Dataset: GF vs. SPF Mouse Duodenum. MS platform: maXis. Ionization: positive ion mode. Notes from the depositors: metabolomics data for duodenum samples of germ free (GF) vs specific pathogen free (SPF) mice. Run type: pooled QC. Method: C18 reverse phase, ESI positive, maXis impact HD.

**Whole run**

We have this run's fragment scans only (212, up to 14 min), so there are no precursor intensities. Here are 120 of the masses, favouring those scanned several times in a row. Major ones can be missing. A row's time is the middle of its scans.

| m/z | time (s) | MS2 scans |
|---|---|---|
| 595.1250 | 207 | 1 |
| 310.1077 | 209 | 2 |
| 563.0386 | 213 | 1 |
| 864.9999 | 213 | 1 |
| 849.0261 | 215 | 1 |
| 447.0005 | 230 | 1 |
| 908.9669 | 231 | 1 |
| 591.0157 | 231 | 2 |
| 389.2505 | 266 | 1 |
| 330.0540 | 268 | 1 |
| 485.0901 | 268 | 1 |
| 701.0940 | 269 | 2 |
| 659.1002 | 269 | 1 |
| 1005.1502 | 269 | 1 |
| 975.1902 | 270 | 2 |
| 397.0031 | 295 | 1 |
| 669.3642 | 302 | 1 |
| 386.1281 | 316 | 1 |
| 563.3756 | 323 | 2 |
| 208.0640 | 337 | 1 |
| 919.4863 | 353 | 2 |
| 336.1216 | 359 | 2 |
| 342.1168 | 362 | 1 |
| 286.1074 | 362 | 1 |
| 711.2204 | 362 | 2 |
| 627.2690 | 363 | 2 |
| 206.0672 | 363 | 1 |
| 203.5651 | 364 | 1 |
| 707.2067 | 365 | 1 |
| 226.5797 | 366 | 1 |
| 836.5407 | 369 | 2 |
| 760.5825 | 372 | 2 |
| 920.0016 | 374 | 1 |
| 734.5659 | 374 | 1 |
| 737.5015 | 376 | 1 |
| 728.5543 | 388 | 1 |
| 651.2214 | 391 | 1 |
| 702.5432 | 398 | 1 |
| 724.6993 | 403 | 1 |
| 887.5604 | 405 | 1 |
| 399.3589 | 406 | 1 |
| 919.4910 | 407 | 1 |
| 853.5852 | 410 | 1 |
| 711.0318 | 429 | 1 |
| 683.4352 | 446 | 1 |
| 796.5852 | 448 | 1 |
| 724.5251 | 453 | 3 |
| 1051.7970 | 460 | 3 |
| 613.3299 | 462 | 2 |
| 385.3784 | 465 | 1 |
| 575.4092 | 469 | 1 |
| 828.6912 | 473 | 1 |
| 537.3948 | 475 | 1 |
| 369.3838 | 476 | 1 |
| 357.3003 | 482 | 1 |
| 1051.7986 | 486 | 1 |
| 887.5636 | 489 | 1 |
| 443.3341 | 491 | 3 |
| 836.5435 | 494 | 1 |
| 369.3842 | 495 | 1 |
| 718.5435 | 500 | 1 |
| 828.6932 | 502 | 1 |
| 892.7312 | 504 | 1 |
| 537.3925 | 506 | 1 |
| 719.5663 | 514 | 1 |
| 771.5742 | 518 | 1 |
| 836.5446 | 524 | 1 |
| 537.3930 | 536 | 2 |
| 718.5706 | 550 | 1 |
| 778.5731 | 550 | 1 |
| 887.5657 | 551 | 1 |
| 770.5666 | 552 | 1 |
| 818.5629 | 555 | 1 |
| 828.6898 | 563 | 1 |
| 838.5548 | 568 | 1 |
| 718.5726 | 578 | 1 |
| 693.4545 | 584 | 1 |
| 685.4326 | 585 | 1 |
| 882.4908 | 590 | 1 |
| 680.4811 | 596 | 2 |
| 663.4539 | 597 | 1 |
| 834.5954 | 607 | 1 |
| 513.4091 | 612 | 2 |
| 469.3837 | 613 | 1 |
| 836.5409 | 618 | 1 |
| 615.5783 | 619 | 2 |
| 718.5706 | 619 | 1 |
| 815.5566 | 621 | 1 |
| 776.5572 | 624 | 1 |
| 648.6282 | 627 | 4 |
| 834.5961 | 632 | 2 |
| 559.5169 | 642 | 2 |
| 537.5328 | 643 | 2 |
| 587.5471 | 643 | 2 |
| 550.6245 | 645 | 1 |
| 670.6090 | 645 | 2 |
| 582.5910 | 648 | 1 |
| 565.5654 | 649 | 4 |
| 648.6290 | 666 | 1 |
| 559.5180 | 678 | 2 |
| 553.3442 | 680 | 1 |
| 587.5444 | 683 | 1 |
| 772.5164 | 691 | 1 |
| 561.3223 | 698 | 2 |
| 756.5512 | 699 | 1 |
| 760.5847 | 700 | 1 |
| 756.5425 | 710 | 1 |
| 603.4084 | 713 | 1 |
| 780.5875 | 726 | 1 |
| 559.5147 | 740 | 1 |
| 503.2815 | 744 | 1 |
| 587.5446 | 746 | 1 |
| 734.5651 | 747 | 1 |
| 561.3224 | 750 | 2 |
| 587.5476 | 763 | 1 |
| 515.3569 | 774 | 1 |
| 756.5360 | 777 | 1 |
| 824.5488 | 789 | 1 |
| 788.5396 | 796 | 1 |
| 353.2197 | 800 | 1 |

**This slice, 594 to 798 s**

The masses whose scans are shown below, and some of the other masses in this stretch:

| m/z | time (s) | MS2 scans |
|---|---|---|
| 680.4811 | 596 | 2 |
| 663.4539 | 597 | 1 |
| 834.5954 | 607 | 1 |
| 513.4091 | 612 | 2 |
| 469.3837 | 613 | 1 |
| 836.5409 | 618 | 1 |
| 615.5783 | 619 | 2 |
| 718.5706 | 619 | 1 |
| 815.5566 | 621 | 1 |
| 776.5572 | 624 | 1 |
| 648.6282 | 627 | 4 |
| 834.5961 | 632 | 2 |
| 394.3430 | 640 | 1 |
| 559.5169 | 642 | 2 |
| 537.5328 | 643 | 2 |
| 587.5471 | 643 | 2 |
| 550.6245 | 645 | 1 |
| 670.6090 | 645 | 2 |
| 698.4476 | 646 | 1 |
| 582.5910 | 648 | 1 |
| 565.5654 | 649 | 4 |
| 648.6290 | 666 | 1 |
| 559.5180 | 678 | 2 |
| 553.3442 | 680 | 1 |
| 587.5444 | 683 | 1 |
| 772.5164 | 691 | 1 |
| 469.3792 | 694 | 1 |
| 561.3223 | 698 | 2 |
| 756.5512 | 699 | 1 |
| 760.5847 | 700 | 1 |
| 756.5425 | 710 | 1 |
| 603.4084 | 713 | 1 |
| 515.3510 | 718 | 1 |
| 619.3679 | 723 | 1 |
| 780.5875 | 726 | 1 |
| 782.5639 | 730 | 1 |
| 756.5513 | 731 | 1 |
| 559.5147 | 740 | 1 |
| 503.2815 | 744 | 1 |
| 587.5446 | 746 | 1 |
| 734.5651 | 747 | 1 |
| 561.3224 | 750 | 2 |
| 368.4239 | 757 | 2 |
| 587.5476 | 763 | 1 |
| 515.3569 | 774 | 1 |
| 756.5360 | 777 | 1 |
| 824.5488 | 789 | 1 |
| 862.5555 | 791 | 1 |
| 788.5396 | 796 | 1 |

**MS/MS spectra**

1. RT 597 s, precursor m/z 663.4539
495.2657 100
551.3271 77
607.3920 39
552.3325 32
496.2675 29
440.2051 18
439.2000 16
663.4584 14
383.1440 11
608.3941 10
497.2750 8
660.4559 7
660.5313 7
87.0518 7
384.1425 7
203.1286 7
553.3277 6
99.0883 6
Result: Likely Tris(2,4-di-tert-butylphenyl)phosphate, CC(C)(C)c1ccc(OP(=O)(Oc2ccc(C(C)(C)C)cc2C(C)(C)C)Oc2ccc(C(C)(C)C)cc2C(C)(C)C)c(C(C)(C)C)c1 (C42H63O4P, [M+H]+). Class: Organic phosphoric acids and derivatives.
Chance of each structure for C42H63O4P [M+H]+:
- Tris(2,4-di-tert-butylphenyl)phosphate, CC(C)(C)c1ccc(OP(=O)(Oc2ccc(C(C)(C)C)cc2C(C)(C)C)Oc2ccc(C(C)(C)C)cc2C(C)(C)C)c(C(C)(C)C)c1 80%
- something else 20%
Fragment ions:
- 495.2657 C30H40O4P+
- 551.3271 C34H48O4P+
- 607.3920 C38H56O4P+ loss of C4H8
- 663.4584 C42H64O4P+ (precursor)

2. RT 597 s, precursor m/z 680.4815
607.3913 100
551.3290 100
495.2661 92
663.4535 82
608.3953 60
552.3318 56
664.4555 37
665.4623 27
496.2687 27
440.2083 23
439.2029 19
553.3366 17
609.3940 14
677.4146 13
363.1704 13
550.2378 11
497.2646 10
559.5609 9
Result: Appears at about the same time as scan 1, and the two masses fit one molecule, C42H63O4P, as [M+H]+ there and [M+NH4]+ here. Likely Tris(2,4-di-tert-butylphenyl)phosphate, CC(C)(C)c1ccc(OP(=O)(Oc2ccc(C(C)(C)C)cc2C(C)(C)C)Oc2ccc(C(C)(C)C)cc2C(C)(C)C)c(C(C)(C)C)c1 (C42H63O4P, [M+NH4]+). Class: Organic phosphoric acids and derivatives. A better scan would help confirm this.
Chance of each structure for C42H63O4P [M+NH4]+:
- Tris(2,4-di-tert-butylphenyl)phosphate, CC(C)(C)c1ccc(OP(=O)(Oc2ccc(C(C)(C)C)cc2C(C)(C)C)Oc2ccc(C(C)(C)C)cc2C(C)(C)C)c(C(C)(C)C)c1 75%
- something else 25%
Fragment ions:
- 363.1704 C20H28O4P+
- 439.2029 C26H32O4P+
- 495.2661 C30H40O4P+
- 551.3290 C34H48O4P+
- 607.3913 C38H56O4P+ loss of C4H11N
- 663.4535 C42H64O4P+ loss of NH3

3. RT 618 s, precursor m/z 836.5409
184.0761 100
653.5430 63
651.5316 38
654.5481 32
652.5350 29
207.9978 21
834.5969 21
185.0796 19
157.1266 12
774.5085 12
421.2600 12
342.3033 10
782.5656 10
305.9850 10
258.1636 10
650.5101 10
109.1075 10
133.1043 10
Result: phosphatidylserine; PS 40:6; C46H78NO10P; [M+H]+.
Fragment ions:
- 421.2600 C24H37O6+
- 650.5101 C35H73NO7P+
- 654.5481 C42H72NO4+
- 774.5085 C44H73NO8P+ loss of C2H6O2

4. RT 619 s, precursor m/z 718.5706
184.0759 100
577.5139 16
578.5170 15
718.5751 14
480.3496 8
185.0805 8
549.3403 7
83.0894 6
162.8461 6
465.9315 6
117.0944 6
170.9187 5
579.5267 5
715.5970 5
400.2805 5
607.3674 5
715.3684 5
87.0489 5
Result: Likely the lipid PC O-32:1 (C40H80NO7P, [M+H]+).
Fragment ions:
- 184.0759 C12H10NO+
- 400.2805 C18H43NO6P+
- 578.5170 C36H68NO4+
- 718.5751 C40H81NO7P+ (precursor)

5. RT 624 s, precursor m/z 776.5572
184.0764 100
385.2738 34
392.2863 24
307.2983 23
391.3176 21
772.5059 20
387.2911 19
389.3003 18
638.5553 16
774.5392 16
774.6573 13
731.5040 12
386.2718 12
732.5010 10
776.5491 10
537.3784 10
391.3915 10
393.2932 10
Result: Best ion formula, uncertain: C45H79NO7P+. Class: Glycerophospholipids.
Fragment ions:
- 184.0764 C12H10NO+
- 307.2983 C21H39O+
- 385.2738 C25H37O3+
- 387.2911 C25H39O3+
- 731.5040 C43H72O7P+ loss of C2H7N

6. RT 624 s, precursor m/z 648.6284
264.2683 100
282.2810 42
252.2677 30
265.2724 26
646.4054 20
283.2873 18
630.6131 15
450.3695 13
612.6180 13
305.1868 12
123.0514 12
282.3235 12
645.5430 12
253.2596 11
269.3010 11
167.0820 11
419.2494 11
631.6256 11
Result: ceramide; Cer 18:1;O2/24:1; C42H81NO3; [M+H]+.
Fragment ions:
- 252.2677 C17H34N+
- 264.2683 C18H34N+

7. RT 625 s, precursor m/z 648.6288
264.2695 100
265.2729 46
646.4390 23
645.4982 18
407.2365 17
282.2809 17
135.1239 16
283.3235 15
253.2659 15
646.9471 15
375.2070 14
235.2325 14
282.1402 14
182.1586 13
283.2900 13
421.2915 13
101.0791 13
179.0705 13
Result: Fragments are those of a ceramide. Mass fits Cer 18:1;O2/24:1, C42H81NO3, as [M+H]+. Double-bond positions are not determined.
Fragment ions:
- 264.2695 C18H34N+

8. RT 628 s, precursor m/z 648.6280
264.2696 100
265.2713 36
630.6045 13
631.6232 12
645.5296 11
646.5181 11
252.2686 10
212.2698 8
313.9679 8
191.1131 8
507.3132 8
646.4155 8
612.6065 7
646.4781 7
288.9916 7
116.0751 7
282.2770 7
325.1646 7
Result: Level 3: Cer 18:1;O2/24:1 | C42H81NO3 | [M+H]+.
Fragment ions:
- 252.2686 C17H34N+
- 264.2696 C18H34N+
- 612.6065 C42H78NO+ loss of 2 H2O

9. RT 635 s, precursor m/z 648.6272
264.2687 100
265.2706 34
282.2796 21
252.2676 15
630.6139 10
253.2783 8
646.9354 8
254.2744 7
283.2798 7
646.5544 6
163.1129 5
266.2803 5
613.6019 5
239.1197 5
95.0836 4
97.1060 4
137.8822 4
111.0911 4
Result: Fragments are those of a ceramide. Mass fits Cer 18:1;O2/24:1, C42H81NO3, as [M+H]+.
Fragment ions:
- 252.2676 C17H34N+
- 264.2687 C18H34N+
- 282.2796 C18H36NO+

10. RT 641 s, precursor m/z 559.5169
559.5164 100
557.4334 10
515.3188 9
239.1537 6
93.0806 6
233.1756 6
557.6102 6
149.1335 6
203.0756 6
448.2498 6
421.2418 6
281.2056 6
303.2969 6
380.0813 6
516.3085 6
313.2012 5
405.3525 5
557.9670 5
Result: Best ion formula, uncertain: C34H68N2NaO2+. Another ion of the same compound would help confirm this.

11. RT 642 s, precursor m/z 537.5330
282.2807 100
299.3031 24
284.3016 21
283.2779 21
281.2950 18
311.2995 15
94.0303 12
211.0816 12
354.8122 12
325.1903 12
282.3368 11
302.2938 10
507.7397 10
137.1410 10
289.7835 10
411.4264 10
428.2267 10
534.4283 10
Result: Best ion formula, uncertain: C34H69N2O2+. A better scan would help confirm this.

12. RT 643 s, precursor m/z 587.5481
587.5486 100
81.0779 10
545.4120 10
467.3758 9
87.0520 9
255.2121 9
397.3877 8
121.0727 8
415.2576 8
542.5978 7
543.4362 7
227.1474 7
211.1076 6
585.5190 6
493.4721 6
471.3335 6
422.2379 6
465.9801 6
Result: Best ion formula, uncertain: C36H72N2NaO2+. Another ion of the same compound would help confirm this.

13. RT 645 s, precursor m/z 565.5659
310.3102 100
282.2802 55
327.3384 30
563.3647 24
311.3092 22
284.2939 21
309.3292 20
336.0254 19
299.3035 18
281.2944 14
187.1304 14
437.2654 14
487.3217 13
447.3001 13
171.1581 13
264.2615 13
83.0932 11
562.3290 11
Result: Best ion formula, uncertain: C36H73N2O2+.

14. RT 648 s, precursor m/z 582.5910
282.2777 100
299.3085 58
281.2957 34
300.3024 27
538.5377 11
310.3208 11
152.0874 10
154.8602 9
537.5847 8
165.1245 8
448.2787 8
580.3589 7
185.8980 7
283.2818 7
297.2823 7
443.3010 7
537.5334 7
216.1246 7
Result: Best ion formula, uncertain: C36H76N3O2+. Another ion of the same compound would help confirm this.

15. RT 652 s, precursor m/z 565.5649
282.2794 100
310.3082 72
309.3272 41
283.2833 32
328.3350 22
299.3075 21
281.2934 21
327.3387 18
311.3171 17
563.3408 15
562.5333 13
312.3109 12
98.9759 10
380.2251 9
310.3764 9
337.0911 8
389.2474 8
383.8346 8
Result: Best ion formula, uncertain: C36H73N2O2+.

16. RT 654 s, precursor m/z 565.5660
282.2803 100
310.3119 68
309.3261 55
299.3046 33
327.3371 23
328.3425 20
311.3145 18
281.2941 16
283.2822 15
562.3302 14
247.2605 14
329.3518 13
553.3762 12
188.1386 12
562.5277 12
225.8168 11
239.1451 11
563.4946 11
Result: Best ion formula, uncertain: C36H73N2O2+.
Chance of each structure for C36H72N2O2 [M+H]+:
- N-[2-(hexadecanoylamino)ethyl]octadecanamide, CCCCCCCCCCCCCCCCCC(=O)NCCNC(=O)CCCCCCCCCCCCCCC 30%
- N-[4-(hexadecanoylamino)butyl]hexadecanamide, CCCCCCCCCCCCCCCC(=O)NCCCCNC(=O)CCCCCCCCCCCCCCC 9%
- something else 61%
Fragment ions:
- 281.2941 C18H37N2+
- 282.2803 C18H36NO+
- 299.3046 C18H39N2O+
- 309.3261 C20H41N2+
- 310.3119 C20H40NO+
- 327.3371 C20H43N2O+
- 329.3518 C20H45N2O+

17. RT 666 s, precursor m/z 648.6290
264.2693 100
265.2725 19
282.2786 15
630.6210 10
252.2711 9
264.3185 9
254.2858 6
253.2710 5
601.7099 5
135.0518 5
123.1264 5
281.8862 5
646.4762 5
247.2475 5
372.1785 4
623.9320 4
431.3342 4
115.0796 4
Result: The fragments point to ceramide: Cer 18:1;O2/24:1, C42H81NO3, [M+H]+.
Fragment ions:
- 264.2693 C18H34N+
- 282.2786 C18H36NO+
- 630.6210 C42H80NO2+ loss of H2O

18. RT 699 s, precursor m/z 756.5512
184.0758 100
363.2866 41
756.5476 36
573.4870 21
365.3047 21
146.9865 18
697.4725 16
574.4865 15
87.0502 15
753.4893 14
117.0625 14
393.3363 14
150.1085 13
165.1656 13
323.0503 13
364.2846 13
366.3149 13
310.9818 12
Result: Best ion formula, uncertain: C42H79NO8P+.
Fragment ions:
- 184.0758 C12H10NO+
- 364.2846 C22H38NO3+
- 365.3047 C23H41O3+
- 393.3363 C25H45O3+
- 573.4870 C37H65O4+
- 756.5476 C42H79NO8P+ (precursor)

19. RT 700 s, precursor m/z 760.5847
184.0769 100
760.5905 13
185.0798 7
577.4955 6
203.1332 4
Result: The ion is C42H83NO8P+.

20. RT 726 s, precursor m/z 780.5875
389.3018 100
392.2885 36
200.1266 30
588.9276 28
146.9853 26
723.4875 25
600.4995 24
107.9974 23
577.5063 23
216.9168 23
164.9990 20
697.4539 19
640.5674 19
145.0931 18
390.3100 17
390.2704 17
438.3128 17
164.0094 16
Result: Best ion formula, uncertain: C45H83NO7P+.

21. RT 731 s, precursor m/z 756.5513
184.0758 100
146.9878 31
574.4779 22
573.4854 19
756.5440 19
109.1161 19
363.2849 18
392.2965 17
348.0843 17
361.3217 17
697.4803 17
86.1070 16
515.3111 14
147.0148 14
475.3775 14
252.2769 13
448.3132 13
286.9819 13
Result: Best ion formula, uncertain: C42H79NO8P+.

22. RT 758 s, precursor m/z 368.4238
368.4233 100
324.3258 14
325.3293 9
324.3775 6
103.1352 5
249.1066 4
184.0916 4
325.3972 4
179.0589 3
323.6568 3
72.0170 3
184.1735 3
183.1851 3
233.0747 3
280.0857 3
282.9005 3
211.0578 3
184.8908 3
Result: Best ion formula, uncertain: C25H54N+. A better scan would help confirm this.

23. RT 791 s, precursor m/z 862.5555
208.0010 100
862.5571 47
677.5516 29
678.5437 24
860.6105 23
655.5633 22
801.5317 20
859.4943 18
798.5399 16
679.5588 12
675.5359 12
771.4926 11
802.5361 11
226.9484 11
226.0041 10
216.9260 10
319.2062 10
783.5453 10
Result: A weak lead: PS 40:4, C46H82NO10P, [M+Na]+.
Fragment ions:
- 319.2062 C23H27O+
- 675.5359 C45H71O4+
- 677.5516 C45H73O4+
- 771.4926 C43H73NaO8P+ loss of C3H9NO2
- 798.5399 C45H78NNaO7P+ loss of CH2O2 + H2O
- 802.5361 C44H78NNaO8P+ loss of C2H4O2
- 862.5571 C46H82NNaO10P+ (precursor)

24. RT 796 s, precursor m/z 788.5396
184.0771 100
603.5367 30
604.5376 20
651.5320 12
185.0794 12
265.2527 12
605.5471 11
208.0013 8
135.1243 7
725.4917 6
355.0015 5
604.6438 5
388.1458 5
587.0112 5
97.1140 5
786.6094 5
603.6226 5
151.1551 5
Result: Level 3: PS 36:2 | C42H78NO10P | [M+H]+. Only the total of carbons and double bonds is known.
Fragment ions:
- 208.0013 C5H7NO6P+
- 265.2527 C18H33O+
- 603.5367 C39H71O4+
- 651.5320 C36H76O7P+

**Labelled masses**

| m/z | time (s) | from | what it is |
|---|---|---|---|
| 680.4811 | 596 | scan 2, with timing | probably [M+NH4]+ of the molecule that gives 663.4539 (likely Tris(2,4-di-tert-butylphenyl)phosphate), usually a lab contaminant |
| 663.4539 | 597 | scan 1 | likely Tris(2,4-di-tert-butylphenyl)phosphate, C42H63O4P [M+H]+, usually a lab contaminant |
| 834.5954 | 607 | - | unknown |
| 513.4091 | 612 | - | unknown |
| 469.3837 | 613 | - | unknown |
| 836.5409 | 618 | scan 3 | PS 40:6, C46H78NO10P [M+H]+ |
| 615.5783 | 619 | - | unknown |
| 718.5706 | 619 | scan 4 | likely PC O-32:1, C40H80NO7P [M+H]+ |
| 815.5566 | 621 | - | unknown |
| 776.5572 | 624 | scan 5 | tentatively C45H79NO7P+ |
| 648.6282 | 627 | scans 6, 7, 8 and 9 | Cer 18:1;O2/24:1, C42H81NO3 [M+H]+ |
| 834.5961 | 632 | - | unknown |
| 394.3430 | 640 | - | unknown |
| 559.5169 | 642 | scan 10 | tentatively C34H68N2NaO2+ |
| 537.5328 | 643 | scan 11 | tentatively C34H69N2O2+ |
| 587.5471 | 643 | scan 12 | tentatively C36H72N2NaO2+ |
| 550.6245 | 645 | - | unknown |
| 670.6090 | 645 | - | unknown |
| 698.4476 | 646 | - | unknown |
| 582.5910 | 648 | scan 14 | tentatively C36H76N3O2+ |
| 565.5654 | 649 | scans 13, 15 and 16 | tentatively C36H73N2O2+ |
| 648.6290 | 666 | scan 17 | Cer 18:1;O2/24:1, C42H81NO3 [M+H]+ |
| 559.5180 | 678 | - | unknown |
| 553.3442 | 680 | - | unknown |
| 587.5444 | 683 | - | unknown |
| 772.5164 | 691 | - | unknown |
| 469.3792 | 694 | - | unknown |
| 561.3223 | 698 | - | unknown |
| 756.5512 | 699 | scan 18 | tentatively C42H79NO8P+ |
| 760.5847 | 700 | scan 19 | probably C42H83NO8P+ |
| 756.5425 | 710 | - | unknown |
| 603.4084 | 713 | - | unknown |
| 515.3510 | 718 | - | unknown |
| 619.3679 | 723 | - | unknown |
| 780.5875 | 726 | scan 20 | tentatively C45H83NO7P+ |
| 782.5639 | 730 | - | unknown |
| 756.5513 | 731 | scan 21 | tentatively C42H79NO8P+ |
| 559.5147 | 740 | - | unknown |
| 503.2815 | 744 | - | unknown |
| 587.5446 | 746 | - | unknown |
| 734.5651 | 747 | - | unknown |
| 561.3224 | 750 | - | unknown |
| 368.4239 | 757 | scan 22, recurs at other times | tentatively C25H54N+ (perhaps background, or a peak's tail) |
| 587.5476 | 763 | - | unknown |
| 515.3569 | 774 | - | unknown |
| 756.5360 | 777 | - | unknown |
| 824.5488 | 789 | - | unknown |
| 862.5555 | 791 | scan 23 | tentatively PS 40:4, C46H82NO10P [M+Na]+ |
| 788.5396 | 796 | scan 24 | PS 36:2, C42H78NO10P [M+H]+ |

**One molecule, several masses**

- At 597 s, 2 masses probably come from one molecule, likely Tris(2,4-di-tert-butylphenyl)phosphate (C42H63O4P), usually a lab contaminant: 663.4539 [M+H]+ and 680.4811 [M+NH4]+.